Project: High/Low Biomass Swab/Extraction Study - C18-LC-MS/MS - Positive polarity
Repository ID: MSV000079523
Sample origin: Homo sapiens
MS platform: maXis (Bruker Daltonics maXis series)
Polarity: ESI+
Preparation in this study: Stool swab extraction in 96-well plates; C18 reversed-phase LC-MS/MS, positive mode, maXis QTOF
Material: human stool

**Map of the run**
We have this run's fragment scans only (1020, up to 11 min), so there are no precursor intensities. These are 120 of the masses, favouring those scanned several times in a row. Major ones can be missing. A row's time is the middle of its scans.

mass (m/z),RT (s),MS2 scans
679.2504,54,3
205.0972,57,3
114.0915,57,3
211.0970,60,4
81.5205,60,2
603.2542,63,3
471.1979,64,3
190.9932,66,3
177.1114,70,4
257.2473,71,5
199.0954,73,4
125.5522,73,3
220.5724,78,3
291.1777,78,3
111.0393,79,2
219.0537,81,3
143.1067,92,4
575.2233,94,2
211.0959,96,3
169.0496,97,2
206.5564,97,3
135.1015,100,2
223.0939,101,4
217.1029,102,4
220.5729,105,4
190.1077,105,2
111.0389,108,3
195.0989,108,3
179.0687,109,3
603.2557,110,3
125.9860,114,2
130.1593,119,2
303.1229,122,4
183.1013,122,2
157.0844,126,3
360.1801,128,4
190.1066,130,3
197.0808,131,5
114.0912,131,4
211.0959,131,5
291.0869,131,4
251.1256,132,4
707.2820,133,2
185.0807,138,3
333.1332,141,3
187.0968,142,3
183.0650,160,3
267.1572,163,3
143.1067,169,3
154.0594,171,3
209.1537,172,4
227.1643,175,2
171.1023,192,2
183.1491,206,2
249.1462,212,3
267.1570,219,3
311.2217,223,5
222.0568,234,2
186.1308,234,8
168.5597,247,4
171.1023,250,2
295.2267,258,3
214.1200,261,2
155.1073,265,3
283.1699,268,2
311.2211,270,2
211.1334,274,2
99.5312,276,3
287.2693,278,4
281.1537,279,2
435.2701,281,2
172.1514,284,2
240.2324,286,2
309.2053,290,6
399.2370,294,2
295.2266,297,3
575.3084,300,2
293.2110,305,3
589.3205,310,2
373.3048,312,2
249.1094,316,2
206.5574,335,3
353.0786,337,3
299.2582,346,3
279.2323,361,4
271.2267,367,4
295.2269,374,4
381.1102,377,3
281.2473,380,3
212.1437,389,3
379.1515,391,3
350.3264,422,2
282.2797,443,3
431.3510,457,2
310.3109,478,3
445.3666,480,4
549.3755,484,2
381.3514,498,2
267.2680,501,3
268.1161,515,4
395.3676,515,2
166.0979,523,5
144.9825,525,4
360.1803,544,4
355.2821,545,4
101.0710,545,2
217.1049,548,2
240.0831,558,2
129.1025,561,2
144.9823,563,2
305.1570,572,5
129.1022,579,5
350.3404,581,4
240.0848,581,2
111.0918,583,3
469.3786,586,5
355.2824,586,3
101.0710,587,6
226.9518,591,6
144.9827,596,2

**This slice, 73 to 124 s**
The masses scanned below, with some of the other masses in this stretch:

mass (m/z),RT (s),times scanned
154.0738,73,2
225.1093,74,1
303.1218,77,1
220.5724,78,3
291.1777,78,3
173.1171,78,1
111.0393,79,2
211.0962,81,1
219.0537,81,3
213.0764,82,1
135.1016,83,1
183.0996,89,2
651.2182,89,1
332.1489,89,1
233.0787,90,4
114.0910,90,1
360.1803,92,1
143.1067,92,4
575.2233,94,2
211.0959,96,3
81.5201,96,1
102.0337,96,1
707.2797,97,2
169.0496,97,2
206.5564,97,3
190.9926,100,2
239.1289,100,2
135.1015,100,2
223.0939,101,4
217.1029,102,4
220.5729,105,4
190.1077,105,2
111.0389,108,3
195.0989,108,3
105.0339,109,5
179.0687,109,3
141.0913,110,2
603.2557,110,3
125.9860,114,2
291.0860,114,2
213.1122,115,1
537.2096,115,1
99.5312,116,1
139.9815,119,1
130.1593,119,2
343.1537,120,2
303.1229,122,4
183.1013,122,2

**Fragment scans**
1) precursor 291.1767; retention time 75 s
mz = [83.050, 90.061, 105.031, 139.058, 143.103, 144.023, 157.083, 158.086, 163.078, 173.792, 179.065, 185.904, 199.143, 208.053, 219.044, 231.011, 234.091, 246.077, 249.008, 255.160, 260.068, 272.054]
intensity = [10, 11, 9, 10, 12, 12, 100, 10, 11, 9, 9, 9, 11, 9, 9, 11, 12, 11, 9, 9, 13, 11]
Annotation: Best ion formula, uncertain: C12H28NaO6+. This ion alone may not settle the call. Much of the strong signal is not assigned to this ion.

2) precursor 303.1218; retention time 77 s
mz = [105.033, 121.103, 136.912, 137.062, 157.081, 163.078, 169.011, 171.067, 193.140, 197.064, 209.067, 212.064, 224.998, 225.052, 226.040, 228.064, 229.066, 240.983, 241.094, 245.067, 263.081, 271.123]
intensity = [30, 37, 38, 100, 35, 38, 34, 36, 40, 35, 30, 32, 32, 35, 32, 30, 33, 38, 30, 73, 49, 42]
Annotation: Low-mass fragments fit 121.103 C9H13+.

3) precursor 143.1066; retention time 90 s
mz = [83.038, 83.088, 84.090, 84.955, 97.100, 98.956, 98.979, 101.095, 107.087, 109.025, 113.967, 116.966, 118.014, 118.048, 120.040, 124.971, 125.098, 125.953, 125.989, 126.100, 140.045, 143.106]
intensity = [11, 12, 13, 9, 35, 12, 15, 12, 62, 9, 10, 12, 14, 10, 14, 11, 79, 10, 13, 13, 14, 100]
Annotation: Ion formula C8H15O2+; adduct and structure open.

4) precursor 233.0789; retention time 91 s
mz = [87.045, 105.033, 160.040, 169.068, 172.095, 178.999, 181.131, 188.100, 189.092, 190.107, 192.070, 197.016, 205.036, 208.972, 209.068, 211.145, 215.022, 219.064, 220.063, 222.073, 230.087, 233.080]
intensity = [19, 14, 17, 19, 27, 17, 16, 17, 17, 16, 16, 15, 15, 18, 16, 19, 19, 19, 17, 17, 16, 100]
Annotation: Best ion formula, uncertain: C11H14NaO4+. This ion alone may not settle the call. Much of the strong signal is not assigned to this ion.

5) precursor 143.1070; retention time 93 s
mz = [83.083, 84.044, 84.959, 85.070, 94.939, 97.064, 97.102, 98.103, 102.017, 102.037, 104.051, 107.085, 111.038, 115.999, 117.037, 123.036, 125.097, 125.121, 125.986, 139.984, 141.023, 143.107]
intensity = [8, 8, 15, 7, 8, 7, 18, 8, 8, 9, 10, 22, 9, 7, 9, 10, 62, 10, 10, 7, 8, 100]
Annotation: Ion formula C8H15O2+; adduct and structure open.

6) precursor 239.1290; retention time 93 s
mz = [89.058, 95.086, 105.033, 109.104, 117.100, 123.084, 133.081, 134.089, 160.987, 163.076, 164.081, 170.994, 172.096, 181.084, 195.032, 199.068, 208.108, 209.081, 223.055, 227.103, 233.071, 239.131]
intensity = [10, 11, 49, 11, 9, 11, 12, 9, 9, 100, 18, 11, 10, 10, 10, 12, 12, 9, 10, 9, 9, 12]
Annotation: Best ion formula, uncertain: C13H19O4+. This scan alone may not settle the call. Estimated probability 0.86.
Peak formulas, by exact mass: 239.131: C13H19O4+ precursor; 209.081: C11H13O4+ (C2H6 lost); 181.084: C10H13O3+ (C3H6O lost); 163.076: C10H11O2+ (C3H8O2 lost); 105.033: C7H5O+; 95.086: C7H11+; 89.058: C4H9O2+
Structure candidates for C13H18O4 [M+H]+, most likely first: 31% 1-(2-hydroxypropoxy)propan-2-yl benzoate, CC(O)COCC(C)OC(=O)c1ccccc1; 7% 1-(1-hydroxypropan-2-yloxy)propan-2-yl benzoate, CC(CO)OCC(C)OC(=O)c1ccccc1; 62% not listed

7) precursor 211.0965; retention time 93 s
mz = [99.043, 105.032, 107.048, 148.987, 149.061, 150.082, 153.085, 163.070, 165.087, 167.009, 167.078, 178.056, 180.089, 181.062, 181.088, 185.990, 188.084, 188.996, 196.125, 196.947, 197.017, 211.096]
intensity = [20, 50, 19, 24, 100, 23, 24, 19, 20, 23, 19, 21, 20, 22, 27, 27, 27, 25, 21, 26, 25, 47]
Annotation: Best ion formula, uncertain: C11H15O4+. Much of the strong signal is not assigned to this ion.

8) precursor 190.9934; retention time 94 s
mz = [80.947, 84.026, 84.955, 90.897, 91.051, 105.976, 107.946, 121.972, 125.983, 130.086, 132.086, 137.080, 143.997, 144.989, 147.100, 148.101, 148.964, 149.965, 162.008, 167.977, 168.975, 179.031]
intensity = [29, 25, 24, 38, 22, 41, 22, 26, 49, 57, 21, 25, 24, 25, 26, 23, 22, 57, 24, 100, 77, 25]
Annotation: Losses from the precursor: CH2O2 to 144.989.

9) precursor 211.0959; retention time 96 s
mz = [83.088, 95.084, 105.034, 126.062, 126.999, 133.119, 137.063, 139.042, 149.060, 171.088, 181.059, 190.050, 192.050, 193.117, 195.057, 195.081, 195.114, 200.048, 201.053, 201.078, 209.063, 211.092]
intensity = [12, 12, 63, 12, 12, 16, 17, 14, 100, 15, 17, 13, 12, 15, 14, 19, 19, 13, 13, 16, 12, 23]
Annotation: Best ion formula, uncertain: C11H15O4+. Much of the strong signal is not assigned to this ion.

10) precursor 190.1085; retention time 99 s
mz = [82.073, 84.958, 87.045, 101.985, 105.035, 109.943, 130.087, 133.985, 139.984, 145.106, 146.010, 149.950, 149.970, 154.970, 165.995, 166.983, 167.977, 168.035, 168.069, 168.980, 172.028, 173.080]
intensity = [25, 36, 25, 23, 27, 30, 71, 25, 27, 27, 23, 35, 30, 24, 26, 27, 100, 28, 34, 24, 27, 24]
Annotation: Best ion formula, uncertain: C8H16NO4+. This scan alone may not settle the call. Much of the strong signal is not assigned to this ion.

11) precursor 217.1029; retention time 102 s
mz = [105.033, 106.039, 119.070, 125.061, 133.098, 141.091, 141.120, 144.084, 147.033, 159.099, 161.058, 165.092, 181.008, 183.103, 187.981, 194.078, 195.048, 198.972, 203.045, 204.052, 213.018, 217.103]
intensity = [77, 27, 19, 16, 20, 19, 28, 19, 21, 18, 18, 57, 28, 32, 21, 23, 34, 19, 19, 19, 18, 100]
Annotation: Low-mass fragments fit 125.061 C7H9O2+, 119.070 C5H11O3+.

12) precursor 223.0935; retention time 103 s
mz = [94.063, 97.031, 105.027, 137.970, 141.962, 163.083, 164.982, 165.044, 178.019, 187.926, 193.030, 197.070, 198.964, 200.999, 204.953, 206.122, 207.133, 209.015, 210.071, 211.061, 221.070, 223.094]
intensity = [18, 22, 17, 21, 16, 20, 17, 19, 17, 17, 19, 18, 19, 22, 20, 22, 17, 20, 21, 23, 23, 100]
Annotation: Best ion formula, uncertain: C10H16NaO4+. This ion alone may not settle the call. Much of the strong signal is not assigned to this ion.

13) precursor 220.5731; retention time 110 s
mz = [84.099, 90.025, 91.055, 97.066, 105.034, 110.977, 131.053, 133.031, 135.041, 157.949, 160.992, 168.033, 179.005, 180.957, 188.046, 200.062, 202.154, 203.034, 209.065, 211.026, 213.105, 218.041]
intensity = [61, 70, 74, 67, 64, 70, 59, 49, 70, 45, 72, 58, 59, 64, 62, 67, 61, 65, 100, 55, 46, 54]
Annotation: Unknown.

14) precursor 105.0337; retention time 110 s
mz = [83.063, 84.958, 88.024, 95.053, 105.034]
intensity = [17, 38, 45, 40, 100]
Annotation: Best ion formula, uncertain: C7H5O+. This scan alone may not settle the call. Much of the strong signal is not assigned to this ion.

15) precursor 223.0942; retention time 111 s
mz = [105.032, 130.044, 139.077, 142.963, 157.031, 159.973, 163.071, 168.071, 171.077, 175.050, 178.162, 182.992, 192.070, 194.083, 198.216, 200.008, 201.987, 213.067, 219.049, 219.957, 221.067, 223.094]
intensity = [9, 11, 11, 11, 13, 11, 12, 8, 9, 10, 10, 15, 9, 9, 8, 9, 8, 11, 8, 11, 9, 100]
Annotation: Best ion formula, uncertain: C10H16NaO4+. This ion alone may not settle the call.

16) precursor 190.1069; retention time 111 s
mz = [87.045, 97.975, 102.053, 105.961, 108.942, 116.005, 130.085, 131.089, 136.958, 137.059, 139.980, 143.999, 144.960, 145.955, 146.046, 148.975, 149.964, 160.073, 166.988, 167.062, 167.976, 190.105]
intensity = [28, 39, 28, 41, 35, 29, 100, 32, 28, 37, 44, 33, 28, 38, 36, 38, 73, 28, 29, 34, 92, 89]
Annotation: Losses from the precursor: C2H4O2 to 130.085. Low-mass fragments fit 87.045 C4H7O2+.

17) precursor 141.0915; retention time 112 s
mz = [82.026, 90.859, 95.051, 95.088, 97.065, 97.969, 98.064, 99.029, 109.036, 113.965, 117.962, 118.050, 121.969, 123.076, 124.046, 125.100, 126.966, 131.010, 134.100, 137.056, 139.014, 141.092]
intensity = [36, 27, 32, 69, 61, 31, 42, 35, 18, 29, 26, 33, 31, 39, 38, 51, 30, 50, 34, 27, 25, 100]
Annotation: Best ion formula, uncertain: C8H13O2+. Much of the strong signal is not assigned to this ion.

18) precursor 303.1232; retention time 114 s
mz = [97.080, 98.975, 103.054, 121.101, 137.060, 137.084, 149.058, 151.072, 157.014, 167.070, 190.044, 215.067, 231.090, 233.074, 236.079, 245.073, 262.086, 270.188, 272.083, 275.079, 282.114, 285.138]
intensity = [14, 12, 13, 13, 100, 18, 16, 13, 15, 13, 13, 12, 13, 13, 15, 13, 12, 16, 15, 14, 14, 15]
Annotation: Best ion formula, uncertain: C17H19O5+. Much of the strong signal is not assigned to this ion.

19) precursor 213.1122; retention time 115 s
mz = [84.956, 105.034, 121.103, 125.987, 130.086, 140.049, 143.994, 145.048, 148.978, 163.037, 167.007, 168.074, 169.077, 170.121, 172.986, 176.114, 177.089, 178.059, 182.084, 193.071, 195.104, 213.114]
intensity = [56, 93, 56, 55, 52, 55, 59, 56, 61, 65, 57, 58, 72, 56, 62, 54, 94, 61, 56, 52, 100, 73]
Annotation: Best ion formula, uncertain: C11H17O4+. Much of the strong signal is not assigned to this ion.

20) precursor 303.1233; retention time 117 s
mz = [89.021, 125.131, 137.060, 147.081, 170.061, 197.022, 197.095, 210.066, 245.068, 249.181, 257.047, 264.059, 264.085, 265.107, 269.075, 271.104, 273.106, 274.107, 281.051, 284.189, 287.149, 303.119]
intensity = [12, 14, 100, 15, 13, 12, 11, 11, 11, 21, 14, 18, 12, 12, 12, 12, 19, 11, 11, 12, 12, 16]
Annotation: Best ion formula, uncertain: C17H19O5+. Much of the strong signal is not assigned to this ion.

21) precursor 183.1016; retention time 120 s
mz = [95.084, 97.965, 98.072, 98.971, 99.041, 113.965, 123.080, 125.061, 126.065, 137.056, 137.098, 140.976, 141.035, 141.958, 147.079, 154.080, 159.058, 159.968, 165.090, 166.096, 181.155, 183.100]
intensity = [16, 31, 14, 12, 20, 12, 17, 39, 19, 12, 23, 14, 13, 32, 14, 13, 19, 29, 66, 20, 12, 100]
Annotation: Ion formula C10H15O3+; adduct and structure open. Much of the strong signal is not assigned to this ion.

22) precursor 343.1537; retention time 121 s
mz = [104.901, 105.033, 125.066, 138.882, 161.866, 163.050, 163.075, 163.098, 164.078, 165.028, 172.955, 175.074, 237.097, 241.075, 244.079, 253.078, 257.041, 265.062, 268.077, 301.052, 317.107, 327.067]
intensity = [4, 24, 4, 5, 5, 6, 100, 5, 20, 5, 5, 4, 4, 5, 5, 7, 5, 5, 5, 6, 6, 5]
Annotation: [M+H]+ of C20H22O5; best candidate, uncertain: Di(propylene glycol) dibenzoate, CC(COCC(C)OC(=O)c1ccccc1)OC(=O)c1ccccc1. Estimated probability 0.61.
Peak formulas, by exact mass: 163.098: C7H15O4+; 163.075: C10H11O2+; 105.033: C7H5O+
Structure candidates for C20H22O5 [M+H]+, most likely first: 61% Di(propylene glycol) dibenzoate, CC(COCC(C)OC(=O)c1ccccc1)OC(=O)c1ccccc1; 8% 2-(2-benzoyloxypropoxy)propyl benzoate, CC(COC(=O)c1ccccc1)OCC(C)OC(=O)c1ccccc1; 6% 3-(3-benzoyloxypropoxy)propyl benzoate, O=C(OCCCOCCCOC(=O)c1ccccc1)c1ccccc1; 25% not listed

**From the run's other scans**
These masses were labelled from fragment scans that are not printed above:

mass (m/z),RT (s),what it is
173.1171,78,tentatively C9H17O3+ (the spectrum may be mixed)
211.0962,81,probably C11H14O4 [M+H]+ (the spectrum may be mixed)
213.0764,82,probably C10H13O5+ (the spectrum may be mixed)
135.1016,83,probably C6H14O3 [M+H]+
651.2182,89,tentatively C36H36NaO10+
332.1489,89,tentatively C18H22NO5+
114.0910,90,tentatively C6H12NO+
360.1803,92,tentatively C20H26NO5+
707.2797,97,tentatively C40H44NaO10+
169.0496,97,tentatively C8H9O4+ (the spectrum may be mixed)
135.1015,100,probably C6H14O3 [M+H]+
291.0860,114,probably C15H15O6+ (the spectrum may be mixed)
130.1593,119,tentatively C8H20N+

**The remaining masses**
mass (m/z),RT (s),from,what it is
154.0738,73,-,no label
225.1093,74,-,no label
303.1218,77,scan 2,no label
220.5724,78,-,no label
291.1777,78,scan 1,tentatively C12H28NaO6+ (the spectrum may be mixed)
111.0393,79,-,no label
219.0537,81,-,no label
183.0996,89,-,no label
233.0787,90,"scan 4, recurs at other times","tentatively C11H14NaO4+ (the spectrum may be mixed) (perhaps background, or a peak's tail)"
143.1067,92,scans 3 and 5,probably C8H15O2+
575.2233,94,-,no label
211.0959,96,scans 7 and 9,tentatively C11H15O4+ (the spectrum may be mixed)
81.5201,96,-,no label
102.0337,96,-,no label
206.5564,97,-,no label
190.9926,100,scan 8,no label
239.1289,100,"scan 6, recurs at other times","tentatively C13H19O4+ (perhaps background, or a peak's tail)"
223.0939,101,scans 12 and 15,tentatively C10H16NaO4+ (the spectrum may be mixed)
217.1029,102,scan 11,no label
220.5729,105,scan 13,no label
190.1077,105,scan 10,tentatively C8H16NO4+ (the spectrum may be mixed)
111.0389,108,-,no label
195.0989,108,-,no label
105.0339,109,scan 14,tentatively C7H5O+ (the spectrum may be mixed)
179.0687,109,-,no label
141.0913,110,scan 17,tentatively C8H13O2+ (the spectrum may be mixed)
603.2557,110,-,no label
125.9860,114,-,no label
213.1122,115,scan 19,tentatively C11H17O4+ (the spectrum may be mixed)
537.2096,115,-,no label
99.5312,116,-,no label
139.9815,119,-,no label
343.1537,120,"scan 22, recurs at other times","tentatively Di(propylene glycol) dibenzoate, C20H22O5 [M+H]+, usually a lab contaminant (perhaps background, or a peak's tail)"
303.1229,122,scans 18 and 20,tentatively C17H19O5+ (the spectrum may be mixed)
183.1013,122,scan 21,probably C10H15O3+ (the spectrum may be mixed)